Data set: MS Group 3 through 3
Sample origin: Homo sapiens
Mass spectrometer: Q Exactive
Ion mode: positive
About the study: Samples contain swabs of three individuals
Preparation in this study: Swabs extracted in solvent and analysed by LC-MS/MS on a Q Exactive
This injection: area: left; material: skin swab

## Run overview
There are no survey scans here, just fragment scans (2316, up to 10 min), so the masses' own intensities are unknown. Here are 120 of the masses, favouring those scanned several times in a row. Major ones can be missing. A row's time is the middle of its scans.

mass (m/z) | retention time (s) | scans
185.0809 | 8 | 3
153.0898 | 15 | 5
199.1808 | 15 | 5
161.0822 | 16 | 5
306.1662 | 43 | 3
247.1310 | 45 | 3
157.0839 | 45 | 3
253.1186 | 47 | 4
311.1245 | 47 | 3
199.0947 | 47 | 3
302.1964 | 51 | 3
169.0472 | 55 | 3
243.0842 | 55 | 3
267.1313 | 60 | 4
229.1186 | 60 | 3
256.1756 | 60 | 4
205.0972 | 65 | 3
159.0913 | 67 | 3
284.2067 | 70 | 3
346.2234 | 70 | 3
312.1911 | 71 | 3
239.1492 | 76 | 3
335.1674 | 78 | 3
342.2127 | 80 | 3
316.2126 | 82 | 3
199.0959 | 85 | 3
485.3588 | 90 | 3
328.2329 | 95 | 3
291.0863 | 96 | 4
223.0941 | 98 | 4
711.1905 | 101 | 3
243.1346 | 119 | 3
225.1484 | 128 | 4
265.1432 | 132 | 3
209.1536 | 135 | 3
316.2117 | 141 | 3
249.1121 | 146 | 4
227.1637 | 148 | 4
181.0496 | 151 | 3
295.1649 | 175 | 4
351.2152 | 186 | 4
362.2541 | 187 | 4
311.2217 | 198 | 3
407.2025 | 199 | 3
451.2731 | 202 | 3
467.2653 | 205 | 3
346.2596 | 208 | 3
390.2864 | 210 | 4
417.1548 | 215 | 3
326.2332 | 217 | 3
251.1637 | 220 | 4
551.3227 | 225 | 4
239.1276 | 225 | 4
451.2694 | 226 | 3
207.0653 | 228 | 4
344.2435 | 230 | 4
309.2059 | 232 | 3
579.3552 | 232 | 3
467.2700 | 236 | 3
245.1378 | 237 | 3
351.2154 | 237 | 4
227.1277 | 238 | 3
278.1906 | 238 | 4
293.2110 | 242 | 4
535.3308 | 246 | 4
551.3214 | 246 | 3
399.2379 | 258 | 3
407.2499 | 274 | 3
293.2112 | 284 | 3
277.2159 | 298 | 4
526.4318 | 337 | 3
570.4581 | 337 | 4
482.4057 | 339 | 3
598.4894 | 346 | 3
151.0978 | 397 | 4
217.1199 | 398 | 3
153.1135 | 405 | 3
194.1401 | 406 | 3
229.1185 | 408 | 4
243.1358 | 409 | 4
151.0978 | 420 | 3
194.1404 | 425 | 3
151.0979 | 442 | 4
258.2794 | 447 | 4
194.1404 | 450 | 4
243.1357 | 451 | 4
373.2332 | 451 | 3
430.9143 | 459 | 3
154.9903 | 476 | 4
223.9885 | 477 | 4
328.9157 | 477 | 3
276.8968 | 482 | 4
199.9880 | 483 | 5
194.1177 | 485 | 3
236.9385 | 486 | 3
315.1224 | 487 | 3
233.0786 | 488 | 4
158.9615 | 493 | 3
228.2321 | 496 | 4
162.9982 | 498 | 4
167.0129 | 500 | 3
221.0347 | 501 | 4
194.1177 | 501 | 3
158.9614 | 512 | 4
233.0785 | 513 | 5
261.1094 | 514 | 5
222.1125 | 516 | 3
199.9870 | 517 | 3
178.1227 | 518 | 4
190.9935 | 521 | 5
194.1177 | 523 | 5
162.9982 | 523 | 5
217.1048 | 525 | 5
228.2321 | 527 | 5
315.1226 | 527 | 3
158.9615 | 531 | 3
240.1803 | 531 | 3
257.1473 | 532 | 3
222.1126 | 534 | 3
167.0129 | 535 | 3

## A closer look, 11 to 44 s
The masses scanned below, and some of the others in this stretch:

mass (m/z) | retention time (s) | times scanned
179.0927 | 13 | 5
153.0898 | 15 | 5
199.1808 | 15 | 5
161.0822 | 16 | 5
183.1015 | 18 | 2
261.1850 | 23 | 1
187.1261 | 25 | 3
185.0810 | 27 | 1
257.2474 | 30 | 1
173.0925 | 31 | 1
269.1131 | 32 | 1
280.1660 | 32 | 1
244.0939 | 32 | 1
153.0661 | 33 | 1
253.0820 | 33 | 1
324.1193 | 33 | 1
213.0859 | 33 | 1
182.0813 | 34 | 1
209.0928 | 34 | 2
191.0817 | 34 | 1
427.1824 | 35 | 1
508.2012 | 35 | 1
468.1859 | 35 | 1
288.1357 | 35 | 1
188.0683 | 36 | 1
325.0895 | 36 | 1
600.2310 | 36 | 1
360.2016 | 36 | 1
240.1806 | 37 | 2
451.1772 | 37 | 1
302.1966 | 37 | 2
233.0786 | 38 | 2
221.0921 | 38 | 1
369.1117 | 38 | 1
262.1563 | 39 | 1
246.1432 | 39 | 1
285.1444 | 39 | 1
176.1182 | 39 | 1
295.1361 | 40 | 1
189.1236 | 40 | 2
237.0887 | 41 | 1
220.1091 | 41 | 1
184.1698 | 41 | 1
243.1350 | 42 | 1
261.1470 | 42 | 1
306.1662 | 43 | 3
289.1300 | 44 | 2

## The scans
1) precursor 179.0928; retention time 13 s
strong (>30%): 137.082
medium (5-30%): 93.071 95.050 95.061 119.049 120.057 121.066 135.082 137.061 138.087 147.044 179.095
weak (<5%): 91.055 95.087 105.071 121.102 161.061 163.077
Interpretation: Ion formula probably C8H11N4O+. This scan alone may not settle the call. (p = 0.78).
Peak assignments:
95.050 = C6H7O+ (C2H4N4 lost)
95.061 = C5H7N2+ (C3H4N2O lost)
120.057 = C6H6N3+ (C2H5NO lost)
137.082 = C6H9N4+ (C2H2O lost)
147.044 = C7H5N3O+•
179.095 = C8H11N4O+ (precursor)

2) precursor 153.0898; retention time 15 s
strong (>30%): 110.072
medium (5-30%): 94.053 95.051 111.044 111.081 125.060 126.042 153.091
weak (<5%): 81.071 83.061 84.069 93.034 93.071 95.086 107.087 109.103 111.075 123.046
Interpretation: Likely formula C9H12O2 ([M+H]+, ion C9H13O2+).

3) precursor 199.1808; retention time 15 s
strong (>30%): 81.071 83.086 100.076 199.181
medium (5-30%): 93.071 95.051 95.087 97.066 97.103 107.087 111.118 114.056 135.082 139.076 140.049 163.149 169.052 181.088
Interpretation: Ion formula probably C11H23N2O+. The call may need more than this one scan.

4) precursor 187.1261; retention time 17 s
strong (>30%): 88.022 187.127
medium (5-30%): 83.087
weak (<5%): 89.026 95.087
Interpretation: Tentatively 3-cyclohexyl-1,1-dimethylthiourea, CN(C)C(=S)NC1CCCCC1 (C9H18N2S, [M+H]+). (p = 0.65).
Candidates for C9H18N2S [M+H]+, with the chance of each:
3-cyclohexyl-1,1-dimethylthiourea, CN(C)C(=S)NC1CCCCC1, p=0.65
not listed, p=0.35
Peak assignments:
88.022 = C3H6NS+ (C6H13N lost)
187.127 = C9H19N2S+ (precursor)

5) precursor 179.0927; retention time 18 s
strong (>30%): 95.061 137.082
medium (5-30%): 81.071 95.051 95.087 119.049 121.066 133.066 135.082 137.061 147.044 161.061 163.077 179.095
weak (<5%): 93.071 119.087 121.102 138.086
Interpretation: Ion formula probably C8H11N4O+. This scan alone may not settle the call. (p = 0.78).
Peak assignments:
81.071 = C6H9+ (C2H2N4O lost)
95.061 = C5H7N2+ (C3H4N2O lost)
137.082 = C6H9N4+ (C2H2O lost)
179.095 = C8H11N4O+ (precursor)

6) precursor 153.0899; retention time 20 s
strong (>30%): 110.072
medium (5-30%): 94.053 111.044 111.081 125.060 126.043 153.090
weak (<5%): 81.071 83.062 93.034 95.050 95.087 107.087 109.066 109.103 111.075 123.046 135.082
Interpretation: Likely formula C9H12O2 ([M+H]+, ion C9H13O2+).

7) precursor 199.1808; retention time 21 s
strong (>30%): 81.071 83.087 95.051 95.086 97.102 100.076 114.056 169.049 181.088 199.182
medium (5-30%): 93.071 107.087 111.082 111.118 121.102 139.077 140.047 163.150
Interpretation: Ion formula probably C11H23N2O+. The call may need more than this one scan.

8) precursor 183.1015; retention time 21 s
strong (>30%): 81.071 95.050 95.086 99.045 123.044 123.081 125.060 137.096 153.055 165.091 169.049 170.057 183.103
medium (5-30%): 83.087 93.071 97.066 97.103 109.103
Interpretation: Likely formula C10H14O3 ([M+H]+, ion C10H15O3+). (p = 0.85).
Peak assignments:
81.071 = C6H9+
95.050 = C6H7O+ (C4H8O2 lost)
95.086 = C7H11+ (C3H4O3 lost)
97.066 = C6H9O+ (C4H6O2 lost)
99.045 = C5H7O2+ (C5H8O lost)
123.044 = C7H7O2+ (C3H8O lost)
125.060 = C7H9O2+ (C3H6O lost)
137.096 = C9H13O+ (CH2O2 lost)
153.055 = C8H9O3+ (C2H6 lost)
165.091 = C10H13O2+ (H2O lost)
183.103 = C10H15O3+ (precursor)

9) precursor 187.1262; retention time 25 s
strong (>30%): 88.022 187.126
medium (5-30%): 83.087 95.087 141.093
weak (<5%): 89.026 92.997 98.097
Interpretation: Tentatively 3-cyclohexyl-1,1-dimethylthiourea, CN(C)C(=S)NC1CCCCC1 (C9H18N2S, [M+H]+). (p = 0.65).
Candidates for C9H18N2S [M+H]+, with the chance of each:
3-cyclohexyl-1,1-dimethylthiourea, CN(C)C(=S)NC1CCCCC1, p=0.65
not listed, p=0.35
Peak assignments:
83.087 = C6H11+
88.022 = C3H6NS+ (C6H13N lost)
187.126 = C9H19N2S+ (precursor)

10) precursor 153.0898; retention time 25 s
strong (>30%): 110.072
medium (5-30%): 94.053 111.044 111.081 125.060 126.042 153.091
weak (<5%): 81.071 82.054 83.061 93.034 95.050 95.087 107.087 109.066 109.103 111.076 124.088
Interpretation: Likely formula C9H12O2 ([M+H]+, ion C9H13O2+).

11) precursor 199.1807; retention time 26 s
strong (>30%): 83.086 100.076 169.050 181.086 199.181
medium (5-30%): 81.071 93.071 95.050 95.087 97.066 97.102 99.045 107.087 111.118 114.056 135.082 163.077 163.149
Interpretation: Ion formula probably C11H23N2O+. The call may need more than this one scan.

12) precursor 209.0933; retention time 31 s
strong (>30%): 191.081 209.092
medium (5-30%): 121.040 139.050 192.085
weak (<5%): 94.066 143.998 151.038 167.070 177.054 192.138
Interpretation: Likely calcium adduct ion: CaC7H18N2ONa+. (p = 0.62)

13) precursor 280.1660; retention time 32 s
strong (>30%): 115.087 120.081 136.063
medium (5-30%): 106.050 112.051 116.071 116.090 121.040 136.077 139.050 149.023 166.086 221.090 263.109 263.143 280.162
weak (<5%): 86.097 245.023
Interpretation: Ion formula probably C14H22N3O3+. This scan alone may not settle the call. (p = 0.70).
Peak assignments:
86.097 = C5H12N+
106.050 = C3H8NO3+
112.051 = C4H6N3O+
115.087 = C5H11N2O+
116.071 = C5H10NO2+
120.081 = C8H10N+
121.040 = C6H5N2O+
136.063 = C7H8N2O+•
139.050 = C6H7N2O2+
149.023 = C8H5O3+
166.086 = C9H12NO2+

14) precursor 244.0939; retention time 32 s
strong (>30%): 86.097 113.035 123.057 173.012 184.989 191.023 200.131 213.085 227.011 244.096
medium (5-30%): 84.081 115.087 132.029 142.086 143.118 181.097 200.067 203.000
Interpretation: By mass alone: 142.086 C7H12NO2+, 115.087 C5H11N2O+, 113.035 C4H5N2O2+, 86.097 C5H12N+, 84.081 C5H10N+. Possible markers: 86.097 (leucine or isoleucine immonium), 84.081 (lysine or pipecolate immonium).

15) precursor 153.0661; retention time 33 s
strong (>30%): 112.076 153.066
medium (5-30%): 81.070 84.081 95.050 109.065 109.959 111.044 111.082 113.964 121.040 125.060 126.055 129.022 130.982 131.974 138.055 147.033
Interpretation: Ion formula probably C7H9N2O2+.

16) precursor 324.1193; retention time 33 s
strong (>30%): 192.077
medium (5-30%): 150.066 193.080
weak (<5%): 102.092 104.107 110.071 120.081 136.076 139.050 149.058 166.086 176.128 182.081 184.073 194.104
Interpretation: Neutral losses: C5H8O4 to 192.077. Tentative formulas, best first: C14H18N3O6+ 0.80. If right, neutral C14H17N3O6, [M+H]+. Under C14H18N3O6+: fragment formulas: 192.077 C9H10N3O2+, 150.066 C7H8N3O+.

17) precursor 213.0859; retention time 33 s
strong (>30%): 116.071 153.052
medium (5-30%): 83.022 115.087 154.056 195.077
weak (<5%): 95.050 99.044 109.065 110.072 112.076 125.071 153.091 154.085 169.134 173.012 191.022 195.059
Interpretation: By mass alone: 116.071 C5H10NO2+, 115.087 C5H11N2O+.

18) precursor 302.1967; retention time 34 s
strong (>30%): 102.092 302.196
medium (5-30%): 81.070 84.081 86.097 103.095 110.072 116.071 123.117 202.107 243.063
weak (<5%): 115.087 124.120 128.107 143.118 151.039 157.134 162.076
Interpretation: Tentatively CC1(C)CC(OC(=O)CCC(=O)O)CC(C)(C)N1CCO (C15H27NO5, [M+H]+). (p = 0.61).
Candidates for C15H27NO5 [M+H]+, with the chance of each:
CC1(C)CC(OC(=O)CCC(=O)O)CC(C)(C)N1CCO, p=0.61
CC1(C)CC(O)CC(C)(C)N1CCOC(=O)CCC(=O)O, p=0.05
CCON1C(C)(C)CC(OC(=O)CCC(=O)O)CC1(C)C, p=0.04
CC(O)N1C(C)(C)CC(OC(=O)CCC(=O)O)CC1(C)C, p=0.03
not listed, p=0.27
Peak assignments:
81.070 = C6H9+
84.081 = C5H10N+
86.097 = C5H12N+
102.092 = C5H12NO+
116.071 = C5H10NO2+
123.117 = C9H15+
128.107 = C7H14NO+
202.107 = C9H16NO4+
302.196 = C15H28NO5+ (precursor)

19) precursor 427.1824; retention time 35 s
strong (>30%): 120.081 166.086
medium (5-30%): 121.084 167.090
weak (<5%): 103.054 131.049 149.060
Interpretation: By mass alone: 120.081 C8H10N+. Possible markers: 120.081 (phenylalanine immonium). Tentative formulas, best first: C18H27N4O8+ 0.25.

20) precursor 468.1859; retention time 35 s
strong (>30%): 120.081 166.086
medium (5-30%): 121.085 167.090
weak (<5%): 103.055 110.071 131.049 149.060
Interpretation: By mass alone: 120.081 C8H10N+. Possible markers: 120.081 (phenylalanine immonium).

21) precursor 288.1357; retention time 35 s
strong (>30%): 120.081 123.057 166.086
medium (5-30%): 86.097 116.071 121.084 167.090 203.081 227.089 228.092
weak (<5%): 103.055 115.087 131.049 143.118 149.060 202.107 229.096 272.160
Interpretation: By mass alone: 120.081 C8H10N+, 116.071 C5H10NO2+, 86.097 C5H12N+. Possible markers: 120.081 (phenylalanine immonium).

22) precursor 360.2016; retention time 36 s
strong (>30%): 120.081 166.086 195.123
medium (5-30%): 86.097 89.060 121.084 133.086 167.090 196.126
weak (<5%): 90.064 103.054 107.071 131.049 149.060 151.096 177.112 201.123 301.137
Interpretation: Tentative formulas, best first: C17H30NO7+ 0.78. Under C17H30NO7+: fragment formulas: 195.123 C8H19O5+, 177.112 C8H17O4+, 166.086 C9H12NO2+, 133.086 C6H13O3+, 89.060 C4H9O2+.

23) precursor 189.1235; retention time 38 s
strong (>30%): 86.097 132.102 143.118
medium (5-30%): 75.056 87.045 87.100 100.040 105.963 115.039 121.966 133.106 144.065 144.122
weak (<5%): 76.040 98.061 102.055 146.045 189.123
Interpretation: Likely formula C8H16N2O3 ([M+H]+, ion C8H17N2O3+). (p = 0.94).
Candidates for C8H16N2O3 [M+H]+, with the chance of each:
Gly-Ile, CCC(C)C(NC(=O)CN)C(=O)O, p=0.15
Gly-Leu, CC(C)CC(NC(=O)CN)C(=O)O, p=0.12
not listed, p=0.73
Peak assignments:
75.056 = C2H7N2O+
86.097 = C5H12N+
87.045 = C4H7O2+
100.040 = C4H6NO2+ (C4H11NO lost)
115.039 = C5H7O3+ (C3H10N2 lost)
132.102 = C6H14NO2+ (C2H3NO lost)
143.118 = C7H15N2O+ (CH2O2 lost)
144.065 = C6H10NO3+ (C2H7N lost)
189.123 = C8H17N2O3+ (precursor)

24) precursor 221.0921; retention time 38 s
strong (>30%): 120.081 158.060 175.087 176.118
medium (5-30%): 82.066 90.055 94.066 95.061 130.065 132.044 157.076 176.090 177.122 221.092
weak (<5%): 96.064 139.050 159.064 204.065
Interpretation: Likely formula C11H12N2O3 ([M+H]+, ion C11H13N2O3+). (p = 0.96).
Candidates for C11H12N2O3 [M+H]+, with the chance of each:
Oxindolylalanine, NC(CC1C(=O)Nc2ccccc21)C(=O)O, p=0.33
O=C(O)C1CC2c3ccccc3NOC2N1, p=0.03
not listed, p=0.64
Peak assignments:
82.066 = C5H8N+
90.055 = C3H8NO2+
94.066 = C6H8N+
95.061 = C5H7N2+
120.081 = C8H10N+
130.065 = C9H8N+ (C2H5NO3 lost)
132.044 = C8H6NO+ (C3H7NO2 lost)
139.050 = C6H7N2O2+ (C5H6O lost)
157.076 = C10H9N2+ (CH2O2 + H2O lost)
158.060 = C10H8NO+ (CH5NO2 lost)
175.087 = C10H11N2O+ (CH2O2 lost)
221.092 = C11H13N2O3+ (precursor)

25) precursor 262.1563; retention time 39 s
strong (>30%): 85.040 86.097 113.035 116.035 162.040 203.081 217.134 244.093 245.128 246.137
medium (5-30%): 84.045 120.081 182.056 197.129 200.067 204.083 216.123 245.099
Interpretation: By mass alone: 120.081 C8H10N+, 113.035 C4H5N2O2+, 86.097 C5H12N+, 85.040 C3H5N2O+, 84.045 C4H6NO+. Possible markers: 120.081 (phenylalanine immonium), 86.097 (leucine or isoleucine immonium), 84.045 (glutamate or glutamine fragment).

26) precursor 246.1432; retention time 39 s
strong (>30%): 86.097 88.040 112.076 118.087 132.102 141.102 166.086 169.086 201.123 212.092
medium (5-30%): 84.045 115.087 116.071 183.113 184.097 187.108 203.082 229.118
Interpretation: Neutral losses: NH3 to 229.118, CH3NO to 201.123. By mass alone: 132.102 C6H14NO2+, 118.087 C5H12NO2+, 116.071 C5H10NO2+, 115.087 C5H11N2O+, 112.076 C6H10NO+, 86.097 C5H12N+. Possible markers: 86.097 (leucine or isoleucine immonium).

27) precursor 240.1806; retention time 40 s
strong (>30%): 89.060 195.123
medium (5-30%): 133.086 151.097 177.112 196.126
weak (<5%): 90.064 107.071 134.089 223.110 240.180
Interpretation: [M+NH4]+ of C10H22O5, probably 3,6,9,12-Tetraoxatetradecan-1-ol, CCOCCOCCOCCOCCO. (p = 0.73). Class: Organooxygen compounds.
Candidates for C10H22O5 [M+NH4]+, with the chance of each:
3,6,9,12-Tetraoxatetradecan-1-ol, CCOCCOCCOCCOCCO, p=0.73
not listed, p=0.27
Peak assignments:
89.060 = C4H9O2+
107.071 = C4H11O3+ from *OCCOCCO
151.097 = C6H15O4+ from *OCCOCCOCCO
177.112 = C8H17O4+
195.123 = C8H19O5+ (C2H7N lost)
240.180 = C10H26NO5+ (precursor)

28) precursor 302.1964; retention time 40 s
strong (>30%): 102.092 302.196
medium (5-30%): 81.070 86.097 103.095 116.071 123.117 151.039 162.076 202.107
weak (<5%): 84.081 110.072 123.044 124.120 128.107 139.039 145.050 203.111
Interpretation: Ion formula probably C15H28NO5+. (p = 0.66).
Candidates for C15H27NO5 [M+H]+, with the chance of each:
CC1(C)CC(O)CC(C)(C)N1CCOC(=O)CCC(=O)O, p=0.41
CC1(C)CC(OC(=O)CCC(=O)O)CC(C)(C)N1CCO, p=0.08
not listed, p=0.51
Peak assignments:
81.070 = C6H9+
84.081 = C5H10N+
86.097 = C5H12N+
102.092 = C5H12NO+
116.071 = C5H10NO2+
123.044 = C7H7O2+
123.117 = C9H15+
151.039 = C8H7O3+
162.076 = C6H12NO4+
202.107 = C9H16NO4+
302.196 = C15H28NO5+ (precursor)

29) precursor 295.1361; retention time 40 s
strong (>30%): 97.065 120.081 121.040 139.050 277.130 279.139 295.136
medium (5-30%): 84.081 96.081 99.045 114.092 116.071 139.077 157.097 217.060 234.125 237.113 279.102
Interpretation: By mass alone: 157.097 C7H13N2O2+, 139.050 C6H7N2O2+, 116.071 C5H10NO2+, 114.092 C6H12NO+, 99.045 C5H7O2+, 97.065 C6H9O+, 84.081 C5H10N+.

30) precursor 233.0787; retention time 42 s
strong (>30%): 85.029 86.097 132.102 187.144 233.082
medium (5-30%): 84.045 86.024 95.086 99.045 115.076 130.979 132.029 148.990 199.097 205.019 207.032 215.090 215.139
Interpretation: By mass alone: 115.076 C6H11O2+, 99.045 C5H7O2+, 95.086 C7H11+, 86.097 C5H12N+, 86.024 C3H4NO2+, 85.029 C4H5O2+, 84.045 C4H6NO+. Possible markers: 86.097 (leucine or isoleucine immonium).

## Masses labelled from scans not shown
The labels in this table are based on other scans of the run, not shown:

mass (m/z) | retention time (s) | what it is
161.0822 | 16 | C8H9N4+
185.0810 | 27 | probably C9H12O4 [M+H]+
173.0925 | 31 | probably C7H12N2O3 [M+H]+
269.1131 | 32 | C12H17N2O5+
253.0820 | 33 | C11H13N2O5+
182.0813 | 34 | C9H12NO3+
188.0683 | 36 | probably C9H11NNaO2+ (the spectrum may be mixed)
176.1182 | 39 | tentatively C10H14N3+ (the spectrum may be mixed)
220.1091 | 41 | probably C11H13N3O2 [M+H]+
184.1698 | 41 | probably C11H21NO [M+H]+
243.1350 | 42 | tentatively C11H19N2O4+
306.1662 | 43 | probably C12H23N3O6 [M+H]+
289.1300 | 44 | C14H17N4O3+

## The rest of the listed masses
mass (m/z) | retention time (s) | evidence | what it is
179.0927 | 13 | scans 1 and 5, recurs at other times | tentatively C8H11N4O+ (perhaps background, or a peak's tail)
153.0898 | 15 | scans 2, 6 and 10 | probably C9H12O2 [M+H]+
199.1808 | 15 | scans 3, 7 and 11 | tentatively C11H23N2O+
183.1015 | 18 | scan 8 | probably C10H14O3 [M+H]+
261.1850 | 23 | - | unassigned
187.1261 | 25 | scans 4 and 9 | tentatively 3-cyclohexyl-1,1-dimethylthiourea, C9H18N2S [M+H]+
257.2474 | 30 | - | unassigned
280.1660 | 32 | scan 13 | tentatively C14H22N3O3+
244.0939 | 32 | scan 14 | unassigned
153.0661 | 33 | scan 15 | tentatively C7H9N2O2+
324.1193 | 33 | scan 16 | unassigned
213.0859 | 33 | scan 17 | unassigned
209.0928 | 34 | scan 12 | probably a calcium adduct ion
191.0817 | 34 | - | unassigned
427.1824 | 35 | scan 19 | unassigned
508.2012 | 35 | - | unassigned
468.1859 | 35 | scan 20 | unassigned
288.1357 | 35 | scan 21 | unassigned
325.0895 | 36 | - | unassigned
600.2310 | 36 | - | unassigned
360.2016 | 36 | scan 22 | unassigned
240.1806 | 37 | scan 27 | likely 3,6,9,12-Tetraoxatetradecan-1-ol, C10H22O5 [M+NH4]+, usually a lab contaminant
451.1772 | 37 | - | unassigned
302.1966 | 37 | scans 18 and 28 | tentatively CC1(C)CC(OC(=O)CCC(=O)O)CC(C)(C)N1CCO, C15H27NO5 [M+H]+, usually a lab contaminant
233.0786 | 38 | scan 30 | unassigned
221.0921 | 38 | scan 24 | probably C11H12N2O3 [M+H]+
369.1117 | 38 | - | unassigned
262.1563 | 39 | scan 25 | unassigned
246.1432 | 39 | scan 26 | unassigned
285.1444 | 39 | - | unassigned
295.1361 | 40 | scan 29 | unassigned
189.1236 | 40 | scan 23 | probably C8H16N2O3 [M+H]+
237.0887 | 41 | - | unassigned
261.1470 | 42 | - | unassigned